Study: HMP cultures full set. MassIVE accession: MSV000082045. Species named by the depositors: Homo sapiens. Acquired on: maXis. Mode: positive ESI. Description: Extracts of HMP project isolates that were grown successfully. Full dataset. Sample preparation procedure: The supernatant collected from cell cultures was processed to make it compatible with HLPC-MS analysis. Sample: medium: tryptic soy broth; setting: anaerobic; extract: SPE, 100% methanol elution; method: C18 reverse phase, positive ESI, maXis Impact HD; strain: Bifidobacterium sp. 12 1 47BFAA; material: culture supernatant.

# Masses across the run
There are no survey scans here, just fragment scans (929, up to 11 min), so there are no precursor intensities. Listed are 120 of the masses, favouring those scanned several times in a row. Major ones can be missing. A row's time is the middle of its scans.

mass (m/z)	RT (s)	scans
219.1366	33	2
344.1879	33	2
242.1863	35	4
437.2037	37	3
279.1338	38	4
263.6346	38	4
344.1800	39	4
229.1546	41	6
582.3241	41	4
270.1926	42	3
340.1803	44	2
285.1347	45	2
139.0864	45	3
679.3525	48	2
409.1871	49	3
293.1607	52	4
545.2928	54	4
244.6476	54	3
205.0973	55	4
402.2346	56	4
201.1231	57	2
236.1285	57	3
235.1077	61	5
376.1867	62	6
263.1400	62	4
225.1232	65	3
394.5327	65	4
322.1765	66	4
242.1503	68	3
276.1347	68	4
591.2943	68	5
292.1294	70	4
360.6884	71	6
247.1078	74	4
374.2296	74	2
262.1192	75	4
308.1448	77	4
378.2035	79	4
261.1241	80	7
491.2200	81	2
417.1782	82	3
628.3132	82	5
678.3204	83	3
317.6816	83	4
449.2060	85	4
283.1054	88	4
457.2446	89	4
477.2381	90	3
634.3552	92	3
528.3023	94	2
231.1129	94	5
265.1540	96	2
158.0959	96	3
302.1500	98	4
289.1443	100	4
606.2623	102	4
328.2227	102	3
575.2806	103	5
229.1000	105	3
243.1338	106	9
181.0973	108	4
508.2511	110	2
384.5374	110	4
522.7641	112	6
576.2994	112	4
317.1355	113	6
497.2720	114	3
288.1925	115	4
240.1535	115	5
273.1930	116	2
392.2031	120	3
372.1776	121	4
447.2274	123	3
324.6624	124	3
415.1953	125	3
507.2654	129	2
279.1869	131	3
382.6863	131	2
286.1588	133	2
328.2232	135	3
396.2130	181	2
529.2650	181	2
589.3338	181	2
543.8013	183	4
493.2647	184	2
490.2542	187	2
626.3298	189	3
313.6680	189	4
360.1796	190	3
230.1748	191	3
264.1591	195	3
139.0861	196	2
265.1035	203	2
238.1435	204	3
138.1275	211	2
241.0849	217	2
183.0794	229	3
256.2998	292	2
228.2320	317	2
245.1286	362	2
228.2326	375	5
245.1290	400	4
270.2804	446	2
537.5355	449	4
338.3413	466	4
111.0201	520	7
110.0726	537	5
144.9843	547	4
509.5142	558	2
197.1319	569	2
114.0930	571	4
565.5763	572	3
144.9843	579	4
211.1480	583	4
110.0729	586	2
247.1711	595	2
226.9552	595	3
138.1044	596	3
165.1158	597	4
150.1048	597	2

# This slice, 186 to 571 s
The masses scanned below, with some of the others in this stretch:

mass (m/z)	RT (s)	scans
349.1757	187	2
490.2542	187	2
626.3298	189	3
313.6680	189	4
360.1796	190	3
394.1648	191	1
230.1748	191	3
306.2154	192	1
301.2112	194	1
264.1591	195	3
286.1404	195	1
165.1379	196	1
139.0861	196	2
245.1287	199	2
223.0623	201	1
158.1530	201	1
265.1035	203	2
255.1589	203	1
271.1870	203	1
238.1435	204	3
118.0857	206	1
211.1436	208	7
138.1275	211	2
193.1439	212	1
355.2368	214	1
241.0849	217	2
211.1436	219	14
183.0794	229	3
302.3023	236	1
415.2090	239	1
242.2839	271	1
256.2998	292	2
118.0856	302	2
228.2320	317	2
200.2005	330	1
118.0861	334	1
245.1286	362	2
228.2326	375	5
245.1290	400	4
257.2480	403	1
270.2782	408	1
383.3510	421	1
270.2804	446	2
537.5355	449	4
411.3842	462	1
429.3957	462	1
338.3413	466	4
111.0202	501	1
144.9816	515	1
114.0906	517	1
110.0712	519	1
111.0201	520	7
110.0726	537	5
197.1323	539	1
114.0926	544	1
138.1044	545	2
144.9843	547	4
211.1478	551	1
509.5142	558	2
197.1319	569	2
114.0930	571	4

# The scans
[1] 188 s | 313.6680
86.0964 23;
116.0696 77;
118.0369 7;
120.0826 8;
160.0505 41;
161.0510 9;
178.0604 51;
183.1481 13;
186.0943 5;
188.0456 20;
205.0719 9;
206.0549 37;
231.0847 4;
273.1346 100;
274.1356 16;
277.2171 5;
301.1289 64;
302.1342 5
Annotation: Low-mass fragments fit 86.0964 C5H12N+. Possible markers: 86.0964 (leucine or isoleucine immonium). No confident formula. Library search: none.

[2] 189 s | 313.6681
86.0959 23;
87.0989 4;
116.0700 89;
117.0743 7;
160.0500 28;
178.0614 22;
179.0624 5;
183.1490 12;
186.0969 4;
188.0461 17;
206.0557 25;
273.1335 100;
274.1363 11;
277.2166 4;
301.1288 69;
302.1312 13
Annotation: Low-mass fragments fit 86.0959 C5H12N+. Possible markers: 86.0959 (leucine or isoleucine immonium). No confident formula. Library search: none.

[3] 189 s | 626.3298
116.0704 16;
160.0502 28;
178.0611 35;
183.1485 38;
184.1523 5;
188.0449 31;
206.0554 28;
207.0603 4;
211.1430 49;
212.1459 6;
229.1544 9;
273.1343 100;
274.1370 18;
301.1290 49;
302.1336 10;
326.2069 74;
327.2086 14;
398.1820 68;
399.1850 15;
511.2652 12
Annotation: Ion C31H44N7O7+, likely [M+H]+ of C31H43N7O7; structure open.
Peak assignments:
  m/z 116.0704 C5H10NO2+
  m/z 160.0502 C8H6N3O+
  m/z 178.0611 C8H8N3O2+
  m/z 183.1485 C10H19N2O+
  m/z 188.0449 C9H6N3O2+
  m/z 206.0554 C9H8N3O3+
  m/z 211.1430 C11H19N2O2+
  m/z 229.1544 C11H21N2O3+
  m/z 398.1820 C20H24N5O4+

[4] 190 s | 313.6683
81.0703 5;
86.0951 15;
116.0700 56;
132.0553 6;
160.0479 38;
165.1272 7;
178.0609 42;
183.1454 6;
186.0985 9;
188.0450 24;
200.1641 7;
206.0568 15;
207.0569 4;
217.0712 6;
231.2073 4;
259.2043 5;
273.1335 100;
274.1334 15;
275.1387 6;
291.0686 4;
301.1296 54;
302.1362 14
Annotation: Low-mass fragments fit 86.0951 C5H12N+. No confident formula. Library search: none.

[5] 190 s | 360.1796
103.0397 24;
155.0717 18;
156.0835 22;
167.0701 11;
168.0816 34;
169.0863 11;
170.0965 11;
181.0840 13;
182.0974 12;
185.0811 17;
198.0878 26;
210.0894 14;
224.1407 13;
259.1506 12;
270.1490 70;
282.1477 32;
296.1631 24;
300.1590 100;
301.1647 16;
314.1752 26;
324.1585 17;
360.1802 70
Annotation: Ion C20H26NO5+, likely [M+H]+ of C20H25NO5; structure open.
Peak assignments:
  m/z 103.0397 C4H7O3+
  m/z 155.0717 C11H9N+•
  m/z 167.0701 C9H11O3+
  m/z 170.0965 C12H12N+
  m/z 181.0840 C10H13O3+
  m/z 185.0811 C9H13O4+
  m/z 198.0878 C10H14O4+•
  m/z 210.0894 C14H12NO+
  m/z 224.1407 C13H20O3+•
  m/z 270.1490 C17H20NO2+
  m/z 282.1477 C18H20NO2+
  m/z 296.1631 C19H22NO2+
  m/z 300.1590 C18H22NO3+
  m/z 314.1752 C19H24NO3+
  m/z 324.1585 C20H22NO3+

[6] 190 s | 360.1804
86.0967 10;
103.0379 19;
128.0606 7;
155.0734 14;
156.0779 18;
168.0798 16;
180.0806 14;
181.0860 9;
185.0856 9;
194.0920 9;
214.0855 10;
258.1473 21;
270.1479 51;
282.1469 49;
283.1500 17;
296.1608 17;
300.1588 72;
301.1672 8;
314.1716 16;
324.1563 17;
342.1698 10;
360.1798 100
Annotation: Ion C20H26NO5+, likely [M+H]+ of C20H25NO5; structure open.
Peak assignments:
  m/z 86.0967 C5H12N+
  m/z 103.0379 C4H7O3+
  m/z 155.0734 C11H9N+•
  m/z 168.0798 C12H10N+
  m/z 180.0806 C13H10N+
  m/z 181.0860 C10H13O3+
  m/z 194.0920 C11H14O3+•
  m/z 214.0855 C13H12NO2+
  m/z 258.1473 C16H20NO2+
  m/z 270.1479 C17H20NO2+
  m/z 282.1469 C18H20NO2+
  m/z 296.1608 C16H24O5+•
  m/z 300.1588 C18H22NO3+
  m/z 301.1672 C18H23NO3+•
  m/z 324.1563 C20H22NO3+
  m/z 342.1698 C20H24NO4+
  m/z 360.1798 precursor

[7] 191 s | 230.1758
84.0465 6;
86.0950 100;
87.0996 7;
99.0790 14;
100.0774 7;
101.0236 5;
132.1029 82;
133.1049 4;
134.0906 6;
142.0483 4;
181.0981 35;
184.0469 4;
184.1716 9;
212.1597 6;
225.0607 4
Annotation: Ion formula C12H24NO3+; adduct and structure open. This scan alone may not settle the call.

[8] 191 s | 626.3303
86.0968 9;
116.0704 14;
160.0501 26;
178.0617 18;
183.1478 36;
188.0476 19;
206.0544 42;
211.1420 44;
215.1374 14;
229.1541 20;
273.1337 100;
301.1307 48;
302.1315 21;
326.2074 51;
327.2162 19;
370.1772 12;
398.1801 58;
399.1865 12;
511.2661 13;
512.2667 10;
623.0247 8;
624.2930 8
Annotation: Ion C31H44N7O7+, likely [M+H]+ of C31H43N7O7; structure open.
Peak assignments:
  m/z 86.0968 C5H12N+
  m/z 116.0704 C5H10NO2+
  m/z 160.0501 C8H6N3O+
  m/z 183.1478 C10H19N2O+
  m/z 206.0544 C9H8N3O3+
  m/z 215.1374 C10H19N2O3+
  m/z 229.1541 C11H21N2O3+
  m/z 399.1865 C17H27N4O7+

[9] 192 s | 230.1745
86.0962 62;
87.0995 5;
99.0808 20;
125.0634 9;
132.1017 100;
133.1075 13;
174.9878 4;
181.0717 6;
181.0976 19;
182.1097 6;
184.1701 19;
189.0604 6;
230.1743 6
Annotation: Ion C12H24NO3+, likely [M+H]+ of C12H23NO3; structure open. This scan alone may not settle the call.
Peak assignments:
  m/z 86.0962 C5H12N+
  m/z 99.0808 C6H11O+
  m/z 132.1017 C6H14NO2+
  m/z 184.1701 C11H22NO+
  m/z 230.1743 precursor

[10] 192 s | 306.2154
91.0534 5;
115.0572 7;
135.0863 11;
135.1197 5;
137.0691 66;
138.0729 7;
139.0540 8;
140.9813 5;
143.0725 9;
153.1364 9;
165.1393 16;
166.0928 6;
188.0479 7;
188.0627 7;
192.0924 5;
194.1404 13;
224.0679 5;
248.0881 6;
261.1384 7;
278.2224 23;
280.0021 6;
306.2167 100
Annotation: Low-mass fragments fit 165.1393 C10H17N2+. No confident formula. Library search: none.

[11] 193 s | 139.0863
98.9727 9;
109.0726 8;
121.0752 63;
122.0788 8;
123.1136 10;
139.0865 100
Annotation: Ion C7H11N2O+, likely [M+H]+ of C7H10N2O; structure open.
Peak assignments:
  m/z 121.0752 C7H9N2+
  m/z 139.0865 precursor
Structure candidates for C7H10N2O [M+H]+, most likely first:
  3-(2-methyl-1H-imidazol-5-yl)prop-2-en-1-ol, Cc1ncc(C=CCO)[nH]1 (15%)
  1-hydroxy-N,3-dimethylpyridin-2-imine, CN=c1c(C)cccn1O (7%)
  1-hydroxy-2,6-dimethylpyridin-4-imine, Cc1cc(=N)cc(C)n1O (5%)
  [2-(methylamino)-3-pyridinyl]methanol, CNc1ncccc1CO (3%)
  not listed (70%)

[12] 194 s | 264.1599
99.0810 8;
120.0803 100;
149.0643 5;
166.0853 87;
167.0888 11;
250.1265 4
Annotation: Neutral formula C15H21NO3 ([M+H]+); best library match Phe-C6:0, SMILES CCCCCC(=O)NC(Cc1ccccc1)C(=O)O.
Peak assignments:
  m/z 99.0810 C6H11O+ (*C(=O)CCCCC)
  m/z 120.0803 C8H10N+ phenylalanine immonium
  m/z 166.0853 C9H12NO2+ (*NC(Cc1ccccc1)C(=O)O)

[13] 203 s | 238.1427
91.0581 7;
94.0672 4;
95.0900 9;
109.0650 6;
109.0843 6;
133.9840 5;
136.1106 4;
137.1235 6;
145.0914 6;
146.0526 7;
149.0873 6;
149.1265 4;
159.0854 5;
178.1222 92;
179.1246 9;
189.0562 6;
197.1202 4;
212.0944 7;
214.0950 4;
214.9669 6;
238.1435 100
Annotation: Ion C13H20NO3+, likely [M+H]+ of C13H19NO3; structure open. This scan alone may not settle the call.
Peak assignments:
  m/z 109.0650 C7H9O+
  m/z 136.1106 C9H14N+
  m/z 178.1222 C11H16NO+
  m/z 238.1435 precursor

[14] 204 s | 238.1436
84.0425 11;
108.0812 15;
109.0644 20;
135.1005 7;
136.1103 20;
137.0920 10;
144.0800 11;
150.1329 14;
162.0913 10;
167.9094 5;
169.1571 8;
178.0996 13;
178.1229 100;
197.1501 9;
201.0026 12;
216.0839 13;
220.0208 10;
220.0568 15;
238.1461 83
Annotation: Precursor loses C2H4O2 to 178.1229. Low-mass fragments fit 108.0812 C7H10N+. Tentative formulas, best first: C13H20NO3+, score 0.40. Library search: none.

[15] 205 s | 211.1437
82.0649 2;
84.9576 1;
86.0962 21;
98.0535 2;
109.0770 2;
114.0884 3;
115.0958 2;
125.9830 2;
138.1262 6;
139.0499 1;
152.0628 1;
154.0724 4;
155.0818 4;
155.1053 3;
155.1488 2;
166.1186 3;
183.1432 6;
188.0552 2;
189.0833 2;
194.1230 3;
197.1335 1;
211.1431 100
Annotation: Ion C11H19N2O2+, likely [M+H]+ of C11H18N2O2; structure open.
Peak assignments:
  m/z 82.0649 C5H8N+
  m/z 86.0962 C5H12N+
  m/z 138.1262 C9H16N+
  m/z 139.0499 C6H7N2O2+
  m/z 154.0724 C7H10N2O2+•
  m/z 155.0818 C7H11N2O2+
  m/z 155.1053 C9H15O2+
  m/z 211.1431 precursor
Structure candidates for C11H18N2O2 [M+H]+, most likely first:
  Cyclo(proline-leucine), CC(C)CC1NC(=O)C2CCCN2C1=O (27%)
  CCCCC1NC(=O)C2CCCN2C1=O (7%)
  not listed (66%)

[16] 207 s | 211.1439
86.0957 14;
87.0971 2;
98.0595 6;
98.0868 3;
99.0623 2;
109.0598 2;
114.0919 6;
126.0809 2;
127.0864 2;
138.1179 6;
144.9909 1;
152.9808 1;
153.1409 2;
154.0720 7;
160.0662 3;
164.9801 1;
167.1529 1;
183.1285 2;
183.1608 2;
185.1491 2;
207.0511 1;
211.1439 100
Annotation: Ion C11H19N2O2+, likely [M+H]+ of C11H18N2O2; structure open.
Peak assignments:
  m/z 86.0957 C5H12N+
  m/z 98.0595 C5H8NO+
  m/z 114.0919 C6H12NO+
  m/z 127.0864 C6H11N2O+
  m/z 154.0720 C7H10N2O2+•
  m/z 167.1529 C10H19N2+
  m/z 211.1439 precursor
Structure candidates for C11H18N2O2 [M+H]+, most likely first:
  Cyclo(proline-leucine), CC(C)CC1NC(=O)C2CCCN2C1=O (9%)
  CCCCC1NC(=O)C2CCCN2C1=O (6%)
  not listed (85%)

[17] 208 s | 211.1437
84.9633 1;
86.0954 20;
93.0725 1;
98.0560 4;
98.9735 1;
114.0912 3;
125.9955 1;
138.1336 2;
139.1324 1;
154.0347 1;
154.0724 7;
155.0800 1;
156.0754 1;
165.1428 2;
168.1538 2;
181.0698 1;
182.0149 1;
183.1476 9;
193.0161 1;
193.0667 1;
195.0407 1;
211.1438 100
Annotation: Ion C11H19N2O2+, likely [M+H]+ of C11H18N2O2; structure open.
Peak assignments:
  m/z 86.0954 C5H12N+
  m/z 114.0912 C6H12NO+
  m/z 154.0724 C7H10N2O2+•
  m/z 155.0800 C7H11N2O2+
  m/z 183.1476 C10H19N2O+
  m/z 211.1438 precursor
Structure candidates for C11H18N2O2 [M+H]+, most likely first:
  Cyclo(proline-leucine), CC(C)CC1NC(=O)C2CCCN2C1=O (21%)
  CCCCC1NC(=O)C2CCCN2C1=O (5%)
  not listed (74%)

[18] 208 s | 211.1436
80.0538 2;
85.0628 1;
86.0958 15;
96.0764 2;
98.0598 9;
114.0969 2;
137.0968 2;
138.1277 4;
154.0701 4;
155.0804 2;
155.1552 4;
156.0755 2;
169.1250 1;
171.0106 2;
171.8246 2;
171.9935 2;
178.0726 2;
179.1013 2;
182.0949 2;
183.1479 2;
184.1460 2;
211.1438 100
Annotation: Ion C11H19N2O2+, likely [M+H]+ of C11H18N2O2; structure open.
Peak assignments:
  m/z 86.0958 C5H12N+
  m/z 98.0598 C5H8NO+
  m/z 137.0968 C9H13O+
  m/z 138.1277 C9H16N+
  m/z 155.0804 C7H11N2O2+
  m/z 183.1479 C10H19N2O+
  m/z 211.1438 precursor
Structure candidates for C11H18N2O2 [M+H]+, most likely first:
  Cyclo(proline-leucine), CC(C)CC1NC(=O)C2CCCN2C1=O (9%)
  CCCCC1NC(=O)C2CCCN2C1=O (7%)
  not listed (84%)

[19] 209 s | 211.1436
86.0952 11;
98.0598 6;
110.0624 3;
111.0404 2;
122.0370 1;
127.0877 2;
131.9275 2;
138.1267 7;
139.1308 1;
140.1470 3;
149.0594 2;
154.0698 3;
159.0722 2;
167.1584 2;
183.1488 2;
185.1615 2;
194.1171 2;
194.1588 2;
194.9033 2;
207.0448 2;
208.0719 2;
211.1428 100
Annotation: [M+H]+ of C11H18N2O2; a weak lead is Cyclo(proline-leucine), CC(C)CC1NC(=O)C2CCCN2C1=O or something close to it.

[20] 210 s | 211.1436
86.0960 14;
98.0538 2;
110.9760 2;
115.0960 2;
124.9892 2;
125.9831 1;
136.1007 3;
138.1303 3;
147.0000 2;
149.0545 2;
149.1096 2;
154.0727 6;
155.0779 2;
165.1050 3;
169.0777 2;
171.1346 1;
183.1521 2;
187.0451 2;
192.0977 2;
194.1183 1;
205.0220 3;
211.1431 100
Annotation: Ion C11H19N2O2+, likely [M+H]+ of C11H18N2O2; structure open.

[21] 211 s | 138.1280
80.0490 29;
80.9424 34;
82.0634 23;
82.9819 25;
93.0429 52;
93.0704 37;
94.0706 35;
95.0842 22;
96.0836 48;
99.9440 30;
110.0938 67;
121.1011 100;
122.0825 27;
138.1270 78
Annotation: Ion C9H16N+, likely [M+H]+ of C9H15N; structure open. Some main peaks are unassigned, so the spectrum may be mixed.

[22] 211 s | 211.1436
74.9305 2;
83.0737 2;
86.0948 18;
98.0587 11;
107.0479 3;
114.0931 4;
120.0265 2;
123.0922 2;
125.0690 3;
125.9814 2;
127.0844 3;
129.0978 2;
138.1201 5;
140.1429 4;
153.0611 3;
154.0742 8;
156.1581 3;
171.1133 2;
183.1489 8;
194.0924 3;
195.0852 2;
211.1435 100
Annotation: Ion formula C11H19N2O2+; adduct and structure open.

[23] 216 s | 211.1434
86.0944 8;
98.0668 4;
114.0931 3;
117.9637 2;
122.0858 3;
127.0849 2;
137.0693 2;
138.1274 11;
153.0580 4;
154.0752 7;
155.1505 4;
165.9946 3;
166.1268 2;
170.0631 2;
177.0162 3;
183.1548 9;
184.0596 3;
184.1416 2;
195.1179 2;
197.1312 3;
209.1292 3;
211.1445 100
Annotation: [M+H]+ of C11H18N2O2: Cyclo(proline-leucine), CC(C)CC1NC(=O)C2CCCN2C1=O, or an isomer much like it.

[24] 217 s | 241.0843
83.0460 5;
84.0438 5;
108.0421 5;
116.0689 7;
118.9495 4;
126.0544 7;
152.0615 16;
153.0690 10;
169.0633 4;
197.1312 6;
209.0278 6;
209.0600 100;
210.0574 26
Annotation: Ion C15H13O3+, likely [M+H]+ of C15H12O3; structure open. This scan alone may not settle the call.
Peak assignments:
  m/z 152.0615 C12H8+•
  m/z 153.0690 C12H9+
  m/z 169.0633 C12H9O+
  m/z 209.0600 C14H9O2+
Structure candidates for C15H12O3 [M+H]+, most likely first:
  Methyl 2-benzoylbenzoate, COC(=O)c1ccccc1C(=O)c1ccccc1 (25%)
  not listed (75%)

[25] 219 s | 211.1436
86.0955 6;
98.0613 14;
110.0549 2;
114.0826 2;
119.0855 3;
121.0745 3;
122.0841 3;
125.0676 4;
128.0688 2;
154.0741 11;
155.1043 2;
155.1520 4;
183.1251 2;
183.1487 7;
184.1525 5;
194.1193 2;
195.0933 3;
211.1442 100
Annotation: Ion formula C11H19N2O2+; adduct and structure open.

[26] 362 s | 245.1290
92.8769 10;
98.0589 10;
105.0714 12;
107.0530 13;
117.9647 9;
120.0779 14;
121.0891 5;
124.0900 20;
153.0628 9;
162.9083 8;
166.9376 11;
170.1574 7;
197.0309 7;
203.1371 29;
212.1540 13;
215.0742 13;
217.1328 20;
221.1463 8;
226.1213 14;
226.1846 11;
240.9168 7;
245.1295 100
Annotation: Tentative composition C14H17N2O2+. Some main peaks are unassigned, so the spectrum may be mixed.

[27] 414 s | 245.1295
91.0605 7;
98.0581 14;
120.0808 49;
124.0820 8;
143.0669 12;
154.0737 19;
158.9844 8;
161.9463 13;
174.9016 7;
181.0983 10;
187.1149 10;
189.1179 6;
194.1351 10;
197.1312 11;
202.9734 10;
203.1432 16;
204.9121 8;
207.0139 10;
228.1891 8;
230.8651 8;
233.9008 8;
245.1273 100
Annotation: [M+H]+ of C14H16N2O2; a weak lead is cyclo(L-Phe-D-Pro), O=C1NC(Cc2ccccc2)C(=O)N2CCCC12 or something close to it.

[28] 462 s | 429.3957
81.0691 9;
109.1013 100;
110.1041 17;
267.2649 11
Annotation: Tentative composition C26H53O4+. This scan alone may not settle the call.
Peak assignments:
  m/z 81.0691 C6H9+
  m/z 109.1013 C8H13+

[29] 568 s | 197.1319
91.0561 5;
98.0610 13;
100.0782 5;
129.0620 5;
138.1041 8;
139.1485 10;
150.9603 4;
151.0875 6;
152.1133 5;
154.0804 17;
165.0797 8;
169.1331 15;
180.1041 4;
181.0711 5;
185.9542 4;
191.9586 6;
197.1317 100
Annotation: Precursor loses NH3 to 180.1041. No confident formula. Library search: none.

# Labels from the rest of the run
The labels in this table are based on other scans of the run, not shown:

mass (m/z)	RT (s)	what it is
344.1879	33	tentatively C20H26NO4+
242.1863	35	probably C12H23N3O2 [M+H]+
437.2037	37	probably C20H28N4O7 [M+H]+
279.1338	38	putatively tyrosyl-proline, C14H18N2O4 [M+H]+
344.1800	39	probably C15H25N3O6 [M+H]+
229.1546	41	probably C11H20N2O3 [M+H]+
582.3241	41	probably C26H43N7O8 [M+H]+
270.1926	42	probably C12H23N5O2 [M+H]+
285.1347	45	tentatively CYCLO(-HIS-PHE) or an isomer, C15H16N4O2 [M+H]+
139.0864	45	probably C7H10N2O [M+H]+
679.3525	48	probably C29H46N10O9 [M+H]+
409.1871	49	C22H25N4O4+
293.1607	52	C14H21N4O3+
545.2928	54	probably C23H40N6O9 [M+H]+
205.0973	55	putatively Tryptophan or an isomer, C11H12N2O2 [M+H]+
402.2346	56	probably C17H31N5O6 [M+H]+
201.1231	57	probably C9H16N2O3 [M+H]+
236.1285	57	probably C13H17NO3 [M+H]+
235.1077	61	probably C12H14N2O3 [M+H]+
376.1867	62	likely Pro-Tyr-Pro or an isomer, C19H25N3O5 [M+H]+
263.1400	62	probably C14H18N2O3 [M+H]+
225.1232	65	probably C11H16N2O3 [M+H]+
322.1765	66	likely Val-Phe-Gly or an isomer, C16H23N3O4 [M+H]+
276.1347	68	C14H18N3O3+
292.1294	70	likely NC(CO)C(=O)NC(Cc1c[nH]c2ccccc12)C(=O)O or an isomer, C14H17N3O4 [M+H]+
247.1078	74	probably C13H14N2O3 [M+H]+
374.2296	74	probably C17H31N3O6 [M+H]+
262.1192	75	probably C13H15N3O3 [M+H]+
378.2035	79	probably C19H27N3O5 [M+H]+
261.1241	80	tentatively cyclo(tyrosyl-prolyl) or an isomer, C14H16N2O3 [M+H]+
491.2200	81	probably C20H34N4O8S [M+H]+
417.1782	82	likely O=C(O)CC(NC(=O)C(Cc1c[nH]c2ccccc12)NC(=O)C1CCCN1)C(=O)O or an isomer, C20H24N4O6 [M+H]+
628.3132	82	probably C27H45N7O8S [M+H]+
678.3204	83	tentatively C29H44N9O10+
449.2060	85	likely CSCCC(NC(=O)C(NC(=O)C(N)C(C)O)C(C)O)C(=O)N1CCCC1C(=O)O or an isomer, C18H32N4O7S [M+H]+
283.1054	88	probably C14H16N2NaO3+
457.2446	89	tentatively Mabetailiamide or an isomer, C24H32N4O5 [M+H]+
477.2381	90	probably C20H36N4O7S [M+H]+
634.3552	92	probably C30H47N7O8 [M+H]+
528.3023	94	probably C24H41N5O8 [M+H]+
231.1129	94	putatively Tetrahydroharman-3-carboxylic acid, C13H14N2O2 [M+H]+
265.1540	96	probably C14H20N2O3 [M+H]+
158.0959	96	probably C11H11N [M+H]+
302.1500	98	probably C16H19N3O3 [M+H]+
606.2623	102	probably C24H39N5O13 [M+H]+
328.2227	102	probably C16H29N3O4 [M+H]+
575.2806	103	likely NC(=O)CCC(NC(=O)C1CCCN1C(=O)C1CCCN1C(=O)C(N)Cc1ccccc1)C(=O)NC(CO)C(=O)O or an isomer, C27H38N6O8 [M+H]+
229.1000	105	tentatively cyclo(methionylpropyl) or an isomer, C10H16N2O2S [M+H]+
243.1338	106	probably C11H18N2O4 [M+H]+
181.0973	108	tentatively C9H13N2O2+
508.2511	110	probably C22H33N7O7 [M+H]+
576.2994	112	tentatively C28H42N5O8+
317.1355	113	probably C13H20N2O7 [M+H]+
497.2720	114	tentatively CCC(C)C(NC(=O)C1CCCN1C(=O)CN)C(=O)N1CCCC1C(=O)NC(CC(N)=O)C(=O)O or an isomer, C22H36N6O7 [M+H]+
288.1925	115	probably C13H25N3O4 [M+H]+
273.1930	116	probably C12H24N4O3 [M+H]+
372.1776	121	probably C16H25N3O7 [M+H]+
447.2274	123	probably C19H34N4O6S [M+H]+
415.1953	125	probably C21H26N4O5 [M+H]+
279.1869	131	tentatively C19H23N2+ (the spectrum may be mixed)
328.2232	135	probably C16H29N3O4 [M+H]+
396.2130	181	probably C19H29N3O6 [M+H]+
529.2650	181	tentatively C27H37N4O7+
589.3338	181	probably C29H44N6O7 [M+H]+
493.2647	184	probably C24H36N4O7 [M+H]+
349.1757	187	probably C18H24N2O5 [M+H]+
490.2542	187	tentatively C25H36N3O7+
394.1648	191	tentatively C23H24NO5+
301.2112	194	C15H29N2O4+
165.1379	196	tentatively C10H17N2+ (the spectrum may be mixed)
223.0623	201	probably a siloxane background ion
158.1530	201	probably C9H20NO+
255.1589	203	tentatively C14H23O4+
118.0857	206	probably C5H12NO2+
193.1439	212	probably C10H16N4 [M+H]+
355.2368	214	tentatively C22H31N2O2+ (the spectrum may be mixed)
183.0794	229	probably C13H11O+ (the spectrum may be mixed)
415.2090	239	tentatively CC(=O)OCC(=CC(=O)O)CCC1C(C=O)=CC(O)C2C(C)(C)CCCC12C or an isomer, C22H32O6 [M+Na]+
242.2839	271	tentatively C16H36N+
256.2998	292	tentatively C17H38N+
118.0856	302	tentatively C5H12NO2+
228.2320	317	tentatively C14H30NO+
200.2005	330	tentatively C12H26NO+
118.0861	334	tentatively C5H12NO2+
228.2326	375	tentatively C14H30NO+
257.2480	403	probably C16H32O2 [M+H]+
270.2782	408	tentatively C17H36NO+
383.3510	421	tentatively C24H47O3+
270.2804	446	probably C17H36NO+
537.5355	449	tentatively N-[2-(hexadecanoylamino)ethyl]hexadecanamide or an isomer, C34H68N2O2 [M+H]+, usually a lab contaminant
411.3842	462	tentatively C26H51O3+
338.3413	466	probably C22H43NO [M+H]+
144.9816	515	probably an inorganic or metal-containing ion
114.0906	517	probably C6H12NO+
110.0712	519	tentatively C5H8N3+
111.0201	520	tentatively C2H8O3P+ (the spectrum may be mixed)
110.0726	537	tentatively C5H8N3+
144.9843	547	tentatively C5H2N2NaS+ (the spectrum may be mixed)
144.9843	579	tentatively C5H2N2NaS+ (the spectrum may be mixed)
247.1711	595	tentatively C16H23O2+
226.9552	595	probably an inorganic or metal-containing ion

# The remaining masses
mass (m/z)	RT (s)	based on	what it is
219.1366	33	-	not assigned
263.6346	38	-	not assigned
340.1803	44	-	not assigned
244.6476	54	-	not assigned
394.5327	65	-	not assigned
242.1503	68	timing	probably [M+NH4]+ of the molecule that gives 225.1232 (C11H16N2O3)
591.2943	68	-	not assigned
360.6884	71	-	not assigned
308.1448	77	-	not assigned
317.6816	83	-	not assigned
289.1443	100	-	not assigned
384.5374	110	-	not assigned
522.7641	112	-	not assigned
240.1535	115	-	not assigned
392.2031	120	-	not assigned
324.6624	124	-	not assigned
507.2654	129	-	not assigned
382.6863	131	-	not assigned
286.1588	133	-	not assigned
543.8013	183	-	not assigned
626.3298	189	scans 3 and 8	probably C31H43N7O7 [M+H]+
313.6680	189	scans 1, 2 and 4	not assigned
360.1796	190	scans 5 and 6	probably C20H25NO5 [M+H]+
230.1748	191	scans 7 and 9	probably C12H23NO3 [M+H]+
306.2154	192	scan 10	not assigned
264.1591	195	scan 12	putatively Phe-C6:0, C15H21NO3 [M+H]+
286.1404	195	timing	probably [M+Na]+ of the molecule that gives 264.1591 (putatively Phe-C6:0)
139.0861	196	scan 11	probably C7H10N2O [M+H]+
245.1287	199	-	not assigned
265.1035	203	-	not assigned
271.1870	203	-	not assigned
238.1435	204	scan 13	probably C13H19NO3 [M+H]+
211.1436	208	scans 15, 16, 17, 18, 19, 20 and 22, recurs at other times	tentatively Cyclo(proline-leucine) or an isomer, C11H18N2O2 [M+H]+ (perhaps background, or a peak's tail)
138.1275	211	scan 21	probably C9H15N [M+H]+ (the spectrum may be mixed)
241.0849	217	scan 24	probably C15H12O3 [M+H]+
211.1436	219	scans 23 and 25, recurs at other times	likely Cyclo(proline-leucine) or an isomer, C11H18N2O2 [M+H]+ (perhaps background, or a peak's tail)
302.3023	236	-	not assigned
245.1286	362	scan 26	tentatively C14H17N2O2+ (the spectrum may be mixed)
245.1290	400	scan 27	tentatively cyclo(L-Phe-D-Pro) or an isomer, C14H16N2O2 [M+H]+
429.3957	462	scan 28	tentatively C26H53O4+
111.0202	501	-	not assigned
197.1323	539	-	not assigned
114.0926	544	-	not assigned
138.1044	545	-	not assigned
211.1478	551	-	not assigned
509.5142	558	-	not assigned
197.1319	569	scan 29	not assigned
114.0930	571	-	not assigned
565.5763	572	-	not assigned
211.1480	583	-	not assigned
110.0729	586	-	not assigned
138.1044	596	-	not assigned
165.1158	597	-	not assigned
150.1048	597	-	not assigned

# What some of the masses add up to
- At 65 s, 2 masses probably come from one molecule, C11H16N2O3: 225.1232 [M+H]+ and 242.1503 [M+NH4]+.
- At 195 s, 2 masses probably come from one molecule, putatively Phe-C6:0 (C15H21NO3): 264.1591 [M+H]+ and 286.1404 [M+Na]+.